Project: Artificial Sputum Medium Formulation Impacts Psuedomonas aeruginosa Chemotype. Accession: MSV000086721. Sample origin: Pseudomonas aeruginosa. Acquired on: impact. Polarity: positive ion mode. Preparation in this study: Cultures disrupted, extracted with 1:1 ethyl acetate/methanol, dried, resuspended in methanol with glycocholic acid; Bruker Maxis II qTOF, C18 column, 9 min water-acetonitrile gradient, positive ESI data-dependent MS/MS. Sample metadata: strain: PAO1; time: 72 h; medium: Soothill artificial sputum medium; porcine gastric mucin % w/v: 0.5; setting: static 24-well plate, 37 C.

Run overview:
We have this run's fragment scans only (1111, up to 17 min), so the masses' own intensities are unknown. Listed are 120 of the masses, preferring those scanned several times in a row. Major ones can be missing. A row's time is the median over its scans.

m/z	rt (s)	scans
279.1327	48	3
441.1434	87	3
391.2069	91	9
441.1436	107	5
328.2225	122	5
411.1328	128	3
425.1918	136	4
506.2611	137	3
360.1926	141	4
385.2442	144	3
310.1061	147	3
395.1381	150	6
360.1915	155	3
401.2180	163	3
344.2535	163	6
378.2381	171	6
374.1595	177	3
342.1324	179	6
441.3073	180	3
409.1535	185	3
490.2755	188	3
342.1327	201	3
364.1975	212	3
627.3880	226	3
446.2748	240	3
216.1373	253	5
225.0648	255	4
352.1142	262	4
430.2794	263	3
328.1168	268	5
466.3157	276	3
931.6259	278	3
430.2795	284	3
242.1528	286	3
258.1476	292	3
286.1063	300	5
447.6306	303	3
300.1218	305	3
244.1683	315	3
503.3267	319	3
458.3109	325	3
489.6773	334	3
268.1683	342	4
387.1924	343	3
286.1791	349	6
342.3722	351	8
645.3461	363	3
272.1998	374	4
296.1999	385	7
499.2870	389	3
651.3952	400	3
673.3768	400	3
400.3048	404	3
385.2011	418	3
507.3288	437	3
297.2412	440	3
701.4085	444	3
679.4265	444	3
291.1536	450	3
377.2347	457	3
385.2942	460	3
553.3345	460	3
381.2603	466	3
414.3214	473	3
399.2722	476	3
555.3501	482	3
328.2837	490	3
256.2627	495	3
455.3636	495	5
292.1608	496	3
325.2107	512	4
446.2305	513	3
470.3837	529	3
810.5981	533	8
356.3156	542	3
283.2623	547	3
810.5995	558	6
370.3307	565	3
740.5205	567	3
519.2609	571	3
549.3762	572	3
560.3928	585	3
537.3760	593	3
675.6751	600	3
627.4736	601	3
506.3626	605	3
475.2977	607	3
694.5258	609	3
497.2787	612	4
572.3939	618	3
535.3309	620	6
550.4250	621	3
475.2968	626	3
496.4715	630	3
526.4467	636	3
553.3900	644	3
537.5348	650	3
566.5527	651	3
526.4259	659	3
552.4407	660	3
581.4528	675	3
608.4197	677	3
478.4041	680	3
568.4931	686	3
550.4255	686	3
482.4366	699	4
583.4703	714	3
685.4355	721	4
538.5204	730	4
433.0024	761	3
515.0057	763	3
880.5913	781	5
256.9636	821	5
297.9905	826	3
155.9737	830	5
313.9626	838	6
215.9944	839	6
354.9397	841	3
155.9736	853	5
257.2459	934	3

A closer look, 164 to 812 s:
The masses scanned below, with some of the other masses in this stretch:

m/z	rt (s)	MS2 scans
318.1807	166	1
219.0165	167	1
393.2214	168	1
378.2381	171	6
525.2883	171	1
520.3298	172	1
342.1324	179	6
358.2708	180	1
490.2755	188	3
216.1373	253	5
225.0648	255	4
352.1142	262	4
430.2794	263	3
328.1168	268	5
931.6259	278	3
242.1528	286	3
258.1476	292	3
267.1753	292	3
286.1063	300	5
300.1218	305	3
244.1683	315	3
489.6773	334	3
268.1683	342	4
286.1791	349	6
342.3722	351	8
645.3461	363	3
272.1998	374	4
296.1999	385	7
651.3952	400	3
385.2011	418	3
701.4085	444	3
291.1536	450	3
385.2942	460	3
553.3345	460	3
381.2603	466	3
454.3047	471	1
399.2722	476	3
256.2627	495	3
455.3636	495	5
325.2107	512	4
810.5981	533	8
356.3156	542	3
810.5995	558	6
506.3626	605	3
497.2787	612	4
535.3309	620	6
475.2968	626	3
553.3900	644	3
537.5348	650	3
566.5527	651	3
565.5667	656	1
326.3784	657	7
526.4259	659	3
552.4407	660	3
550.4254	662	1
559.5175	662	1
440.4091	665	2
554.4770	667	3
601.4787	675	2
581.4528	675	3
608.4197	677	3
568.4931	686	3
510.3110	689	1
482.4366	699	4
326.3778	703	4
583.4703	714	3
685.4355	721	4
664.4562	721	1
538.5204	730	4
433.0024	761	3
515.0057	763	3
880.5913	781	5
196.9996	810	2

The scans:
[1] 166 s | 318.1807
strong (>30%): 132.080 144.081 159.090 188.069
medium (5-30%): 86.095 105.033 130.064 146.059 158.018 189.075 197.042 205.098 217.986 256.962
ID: Ion C17H24N3O3+, likely [M+H]+ of C17H23N3O3; structure open. Likely class: Carboxylic acids and derivatives.
Peaks: 86.095: C5H12N+ | 105.033: C7H5O+ | 130.064: C9H8N+ | 132.080: C9H10N+ | 144.081: C10H10N+ | 146.059: C9H8NO+ | 159.090: C10H11N2+ | 188.069: C11H10NO2+
Possible structures for C17H23N3O3 [M+H]+ (probability): H-ile-trp-oh, CCC(C)C(N)C(=O)NC(Cc1c[nH]c2ccccc12)C(=O)O: 0.05 | tryptophylisoleucine, CCC(C)C(NC(=O)C(N)Cc1c[nH]c2ccccc12)C(=O)O: 0.05 | 2-(6-aminohexanoylamino)-3-(1H-indol-3-yl)propanoic acid, NCCCCCC(=O)NC(Cc1c[nH]c2ccccc12)C(=O)O (in silico): 0.04 | none of these: 0.86

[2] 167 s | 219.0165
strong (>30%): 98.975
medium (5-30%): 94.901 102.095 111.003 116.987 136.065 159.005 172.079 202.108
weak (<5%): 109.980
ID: Likely inorganic or metal-containing ion. A better scan would help confirm this.

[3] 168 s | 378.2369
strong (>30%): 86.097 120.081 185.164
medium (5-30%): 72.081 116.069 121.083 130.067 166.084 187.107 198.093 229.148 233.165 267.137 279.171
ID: Ion C20H32N3O4+, likely [M+H]+ of C20H31N3O4; structure open.
Peaks: 72.081: C4H10N+ | 86.097: C5H12N+ | 116.069: C5H10NO2+ | 120.081: C8H10N+ | 185.164: C10H21N2O+ | 187.107: C8H15N2O3+ | 233.165: C14H21N2O+ | 267.137: C18H19O2+
Possible structures for C20H31N3O4 [M+H]+ (probability): Val-Leu-Phe, CC(C)CC(NC(=O)C(N)C(C)C)C(=O)NC(Cc1ccccc1)C(=O)O: 0.07 | Leu-Val-Phe, CC(C)CC(N)C(=O)NC(C(=O)NC(Cc1ccccc1)C(=O)O)C(C)C: 0.05 | Ile-Phe-Val, CCC(C)C(N)C(=O)NC(Cc1ccccc1)C(=O)NC(C(=O)O)C(C)C: 0.04 | Leu-Phe-Val, CC(C)CC(N)C(=O)NC(Cc1ccccc1)C(=O)NC(C(=O)O)C(C)C: 0.04 | none of these: 0.80

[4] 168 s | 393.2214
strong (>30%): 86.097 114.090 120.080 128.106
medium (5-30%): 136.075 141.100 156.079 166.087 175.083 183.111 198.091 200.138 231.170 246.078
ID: Ion C17H33N2O8+, likely [M+H]+ of C17H32N2O8; structure open. A better scan would help confirm this.
Peaks: 86.097: C5H12N+ | 114.090: C6H12NO+ | 120.080: C8H10N+ | 128.106: C7H14NO+ | 136.075: C8H10NO+ | 141.100: C7H13N2O+ | 156.079: C11H10N+ | 183.111: C9H15N2O2+ | 198.091: C13H12NO+ | 231.170: C11H23N2O3+

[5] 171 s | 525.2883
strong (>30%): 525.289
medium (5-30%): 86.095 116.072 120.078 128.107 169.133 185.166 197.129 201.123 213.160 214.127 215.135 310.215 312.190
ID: By mass alone: 169.133 C9H17N2O+, 86.095 C5H12N+. Possible markers: 86.095 (leucine or isoleucine immonium).

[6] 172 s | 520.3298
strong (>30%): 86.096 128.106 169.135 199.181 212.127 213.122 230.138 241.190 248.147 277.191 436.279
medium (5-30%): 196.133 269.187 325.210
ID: By mass alone: 86.096 C5H12N+. Possible markers: 86.096 (leucine or isoleucine immonium).

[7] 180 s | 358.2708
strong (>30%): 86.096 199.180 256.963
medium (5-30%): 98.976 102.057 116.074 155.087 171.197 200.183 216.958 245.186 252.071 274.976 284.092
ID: Ion C18H36N3O4+, likely [M+H]+ of C18H35N3O4; structure open. A better scan would help confirm this.
Peaks: 86.096: C5H12N+ | 199.180: C11H23N2O+ | 245.186: C12H25N2O3+

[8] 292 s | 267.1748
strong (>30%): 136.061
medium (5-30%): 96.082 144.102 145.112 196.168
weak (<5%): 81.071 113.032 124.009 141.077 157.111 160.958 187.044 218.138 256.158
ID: Not annotated.

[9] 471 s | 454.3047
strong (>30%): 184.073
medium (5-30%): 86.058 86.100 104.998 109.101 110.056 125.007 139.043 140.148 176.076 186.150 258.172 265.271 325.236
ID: By mass alone: 109.101 C8H13+.

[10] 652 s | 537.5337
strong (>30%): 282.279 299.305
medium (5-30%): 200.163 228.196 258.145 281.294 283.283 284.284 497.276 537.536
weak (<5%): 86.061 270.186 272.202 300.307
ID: Tentatively N-[2-(hexadecanoylamino)ethyl]hexadecanamide, CCCCCCCCCCCCCCCC(=O)NCCNC(=O)CCCCCCCCCCCCCCC or a related isomer (C34H68N2O2, [M+H]+). Likely class: Fatty Acyls.
Peaks: 200.163: C11H22NO2+ | 228.196: C13H26NO2+ | 281.294: C18H37N2+ | 282.279: C18H36NO+ | 299.305: C18H39N2O+ | 537.536: precursor

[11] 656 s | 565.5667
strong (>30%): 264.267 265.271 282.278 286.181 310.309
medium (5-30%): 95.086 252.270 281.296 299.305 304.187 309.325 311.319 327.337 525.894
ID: [M+H]+ of C36H72N2O2; probably N-[2-(hexadecanoylamino)ethyl]octadecanamide, CCCCCCCCCCCCCCCCCC(=O)NCCNC(=O)CCCCCCCCCCCCCCC or a near isomer. Likely class: Fatty Acyls. A better scan would help confirm this.
Peaks: 95.086: C7H11+ | 264.267: C18H34N+ | 282.278: C18H36NO+ | 299.305: C18H39N2O+ | 309.325: C20H41N2+ | 310.309: C20H40NO+ | 327.337: C20H43N2O+

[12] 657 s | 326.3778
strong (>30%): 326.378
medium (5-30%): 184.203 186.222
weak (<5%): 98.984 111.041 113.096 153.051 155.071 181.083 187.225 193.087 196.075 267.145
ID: Tentatively Didecyl-dimethylammonium, CCCCCCCCCC[N+](C)(C)CCCCCCCCCC or a related isomer (C22H48N, [M]+).

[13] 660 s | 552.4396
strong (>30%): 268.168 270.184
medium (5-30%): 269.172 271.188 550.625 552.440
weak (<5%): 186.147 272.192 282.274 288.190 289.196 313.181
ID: Ion formula probably C36H58NO3+.
Peaks: 268.168: C18H22NO+ | 270.184: C18H24NO+ | 552.440: precursor

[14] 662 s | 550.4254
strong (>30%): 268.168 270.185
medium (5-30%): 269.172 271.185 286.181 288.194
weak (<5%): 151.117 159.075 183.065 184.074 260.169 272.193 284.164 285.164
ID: Ion formula probably C36H56NO3+.
Peaks: 268.168: C18H22NO+ | 270.185: C18H24NO+ | 286.181: C18H24NO2+ | 288.194: C18H26NO2+

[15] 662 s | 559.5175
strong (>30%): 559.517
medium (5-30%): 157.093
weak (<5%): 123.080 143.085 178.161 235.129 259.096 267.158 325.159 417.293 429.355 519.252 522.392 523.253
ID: The ion is C34H68N2NaO2+. Another ion of the same compound would help confirm this.

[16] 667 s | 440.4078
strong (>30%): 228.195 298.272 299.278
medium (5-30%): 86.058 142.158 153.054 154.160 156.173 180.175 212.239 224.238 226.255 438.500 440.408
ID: By mass alone: 156.173 C10H22N+, 142.158 C9H20N+.

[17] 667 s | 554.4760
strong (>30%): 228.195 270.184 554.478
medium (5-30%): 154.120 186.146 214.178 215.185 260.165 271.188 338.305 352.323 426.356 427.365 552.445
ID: Formula candidates: C33H64NO5+, score 0.65. Assuming C33H64NO5+: fragments: 426.356 C25H48NO4+, 338.305 C21H40NO2+, 270.184 C18H24NO+, 260.165 C16H22NO2+, 228.195 C13H26NO2+, 214.178 C12H24NO2+.

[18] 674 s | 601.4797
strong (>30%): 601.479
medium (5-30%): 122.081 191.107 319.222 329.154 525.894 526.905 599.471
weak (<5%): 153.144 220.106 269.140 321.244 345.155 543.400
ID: Ion formula probably C38H65O5+. A better scan would help confirm this.

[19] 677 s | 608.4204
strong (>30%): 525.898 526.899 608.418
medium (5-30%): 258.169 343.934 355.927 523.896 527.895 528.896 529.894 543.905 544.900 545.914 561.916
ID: Ion formula probably C36H60NNaO3P+. Another ion of the same compound would help confirm this. Much of the strong signal is not assigned to this ion.

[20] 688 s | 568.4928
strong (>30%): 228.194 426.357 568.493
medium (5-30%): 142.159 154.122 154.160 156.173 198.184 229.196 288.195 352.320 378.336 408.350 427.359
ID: Formula candidates: C34H66NO5+, score 0.65. Assuming C34H66NO5+: fragments: 426.357 C25H48NO4+, 378.336 C24H44NO2+, 352.320 C22H42NO2+, 288.195 C18H26NO2+, 228.194 C13H26NO2+, 198.184 C12H24NO+, 156.173 C10H22N+, 154.160 C10H20N+, 154.122 C9H16NO+.

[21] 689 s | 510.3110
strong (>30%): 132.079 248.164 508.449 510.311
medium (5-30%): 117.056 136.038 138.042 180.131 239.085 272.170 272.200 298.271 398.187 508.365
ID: Ion formula probably C33H40N3O2+. Likely class: Phenol ethers.
Peaks: 132.079: C9H10N+ | 136.038: C7H6NO2+ | 239.085: C19H11+ | 248.164: C15H22NO2+ | 272.200: C18H26NO+ | 398.187: C25H24N3O2+ | 510.311: precursor

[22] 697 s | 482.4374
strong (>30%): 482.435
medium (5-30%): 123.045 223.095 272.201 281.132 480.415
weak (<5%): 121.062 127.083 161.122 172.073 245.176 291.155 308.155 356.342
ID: Formula candidates: C33H56NO+, score 0.16.

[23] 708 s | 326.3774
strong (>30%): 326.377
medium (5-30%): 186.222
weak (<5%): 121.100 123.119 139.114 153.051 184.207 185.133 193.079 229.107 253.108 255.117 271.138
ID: The ion is C22H48N+. A better scan would help confirm this.

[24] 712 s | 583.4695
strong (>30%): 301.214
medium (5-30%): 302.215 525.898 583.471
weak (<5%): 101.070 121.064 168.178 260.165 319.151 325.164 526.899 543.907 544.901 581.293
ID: Ion formula probably C36H64NaO4+. A better scan would help confirm this.

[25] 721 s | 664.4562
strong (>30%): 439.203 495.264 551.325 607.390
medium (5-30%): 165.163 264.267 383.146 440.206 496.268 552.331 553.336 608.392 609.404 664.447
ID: Likely Tris(2,4-di-tert-butylphenyl)phosphate, CC(C)(C)c1ccc(OP(=O)(Oc2ccc(C(C)(C)C)cc2C(C)(C)C)Oc2ccc(C(C)(C)C)cc2C(C)(C)C)c(C(C)(C)C)c1 (C42H63O4P, [M+H]+). Likely class: Organic phosphoric acids and derivatives. The selected precursor is its M+1 isotope peak.

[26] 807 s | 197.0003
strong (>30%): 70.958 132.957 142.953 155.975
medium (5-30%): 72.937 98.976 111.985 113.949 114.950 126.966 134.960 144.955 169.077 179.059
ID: Likely inorganic or metal-containing ion.

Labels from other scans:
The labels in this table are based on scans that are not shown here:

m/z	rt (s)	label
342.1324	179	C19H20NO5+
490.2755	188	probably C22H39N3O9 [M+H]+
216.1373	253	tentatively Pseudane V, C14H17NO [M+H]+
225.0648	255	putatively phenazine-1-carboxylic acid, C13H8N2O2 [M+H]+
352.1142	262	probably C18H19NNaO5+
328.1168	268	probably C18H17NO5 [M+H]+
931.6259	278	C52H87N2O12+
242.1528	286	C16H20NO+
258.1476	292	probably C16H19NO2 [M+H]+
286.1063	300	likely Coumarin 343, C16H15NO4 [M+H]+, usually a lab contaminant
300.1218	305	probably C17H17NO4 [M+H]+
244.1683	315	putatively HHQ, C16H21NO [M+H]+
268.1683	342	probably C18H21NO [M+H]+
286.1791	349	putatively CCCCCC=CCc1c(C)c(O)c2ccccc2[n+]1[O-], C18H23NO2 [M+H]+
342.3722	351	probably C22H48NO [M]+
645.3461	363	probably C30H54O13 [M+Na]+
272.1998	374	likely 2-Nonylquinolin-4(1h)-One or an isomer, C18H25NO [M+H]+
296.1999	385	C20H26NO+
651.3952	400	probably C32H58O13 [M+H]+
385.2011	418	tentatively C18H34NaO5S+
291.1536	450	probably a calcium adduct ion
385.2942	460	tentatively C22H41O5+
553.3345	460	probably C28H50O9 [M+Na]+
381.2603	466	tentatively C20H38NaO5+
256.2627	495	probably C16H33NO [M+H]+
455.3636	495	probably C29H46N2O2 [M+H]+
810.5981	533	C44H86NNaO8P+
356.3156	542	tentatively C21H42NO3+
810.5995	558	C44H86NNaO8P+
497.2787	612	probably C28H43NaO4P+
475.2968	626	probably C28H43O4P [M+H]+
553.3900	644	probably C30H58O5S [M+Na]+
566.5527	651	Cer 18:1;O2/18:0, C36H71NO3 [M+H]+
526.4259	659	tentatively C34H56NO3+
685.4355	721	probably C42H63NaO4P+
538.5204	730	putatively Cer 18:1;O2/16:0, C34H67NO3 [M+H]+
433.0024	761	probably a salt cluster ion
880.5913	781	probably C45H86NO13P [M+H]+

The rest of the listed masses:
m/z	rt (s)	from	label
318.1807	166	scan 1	probably C17H23N3O3 [M+H]+
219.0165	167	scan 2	probably an inorganic or metal-containing ion
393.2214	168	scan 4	probably C17H32N2O8 [M+H]+
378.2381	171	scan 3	probably C20H31N3O4 [M+H]+
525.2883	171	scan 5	unknown
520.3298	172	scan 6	unknown
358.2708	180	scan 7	probably C18H35N3O4 [M+H]+
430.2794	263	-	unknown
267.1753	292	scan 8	unknown
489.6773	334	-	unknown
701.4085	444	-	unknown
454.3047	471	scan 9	unknown
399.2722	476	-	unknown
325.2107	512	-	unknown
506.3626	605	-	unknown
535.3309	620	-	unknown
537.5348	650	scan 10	tentatively N-[2-(hexadecanoylamino)ethyl]hexadecanamide or an isomer, C34H68N2O2 [M+H]+, usually a lab contaminant
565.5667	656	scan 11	likely N-[2-(hexadecanoylamino)ethyl]octadecanamide or an isomer, C36H72N2O2 [M+H]+, usually a lab contaminant
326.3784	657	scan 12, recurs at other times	tentatively Didecyl-dimethylammonium or an isomer, C22H48N [M]+, usually a lab contaminant (perhaps background, or a peak's tail)
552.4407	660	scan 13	tentatively C36H58NO3+
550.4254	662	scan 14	tentatively C36H56NO3+
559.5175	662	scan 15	probably C34H68N2NaO2+
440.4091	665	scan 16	unknown
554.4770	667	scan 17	unknown
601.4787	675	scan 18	tentatively C38H65O5+
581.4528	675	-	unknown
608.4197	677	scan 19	tentatively C36H60NNaO3P+ (the spectrum may be mixed)
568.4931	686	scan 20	unknown
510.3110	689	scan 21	tentatively C33H40N3O2+
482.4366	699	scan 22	unknown
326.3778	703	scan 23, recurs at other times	probably C22H48N+ (perhaps background, or a peak's tail)
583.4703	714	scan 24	tentatively C36H64NaO4+
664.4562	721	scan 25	perhaps an isotope peak of C42H64O4P+
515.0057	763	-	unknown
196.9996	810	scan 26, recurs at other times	probably an inorganic or metal-containing ion (perhaps background, or a peak's tail)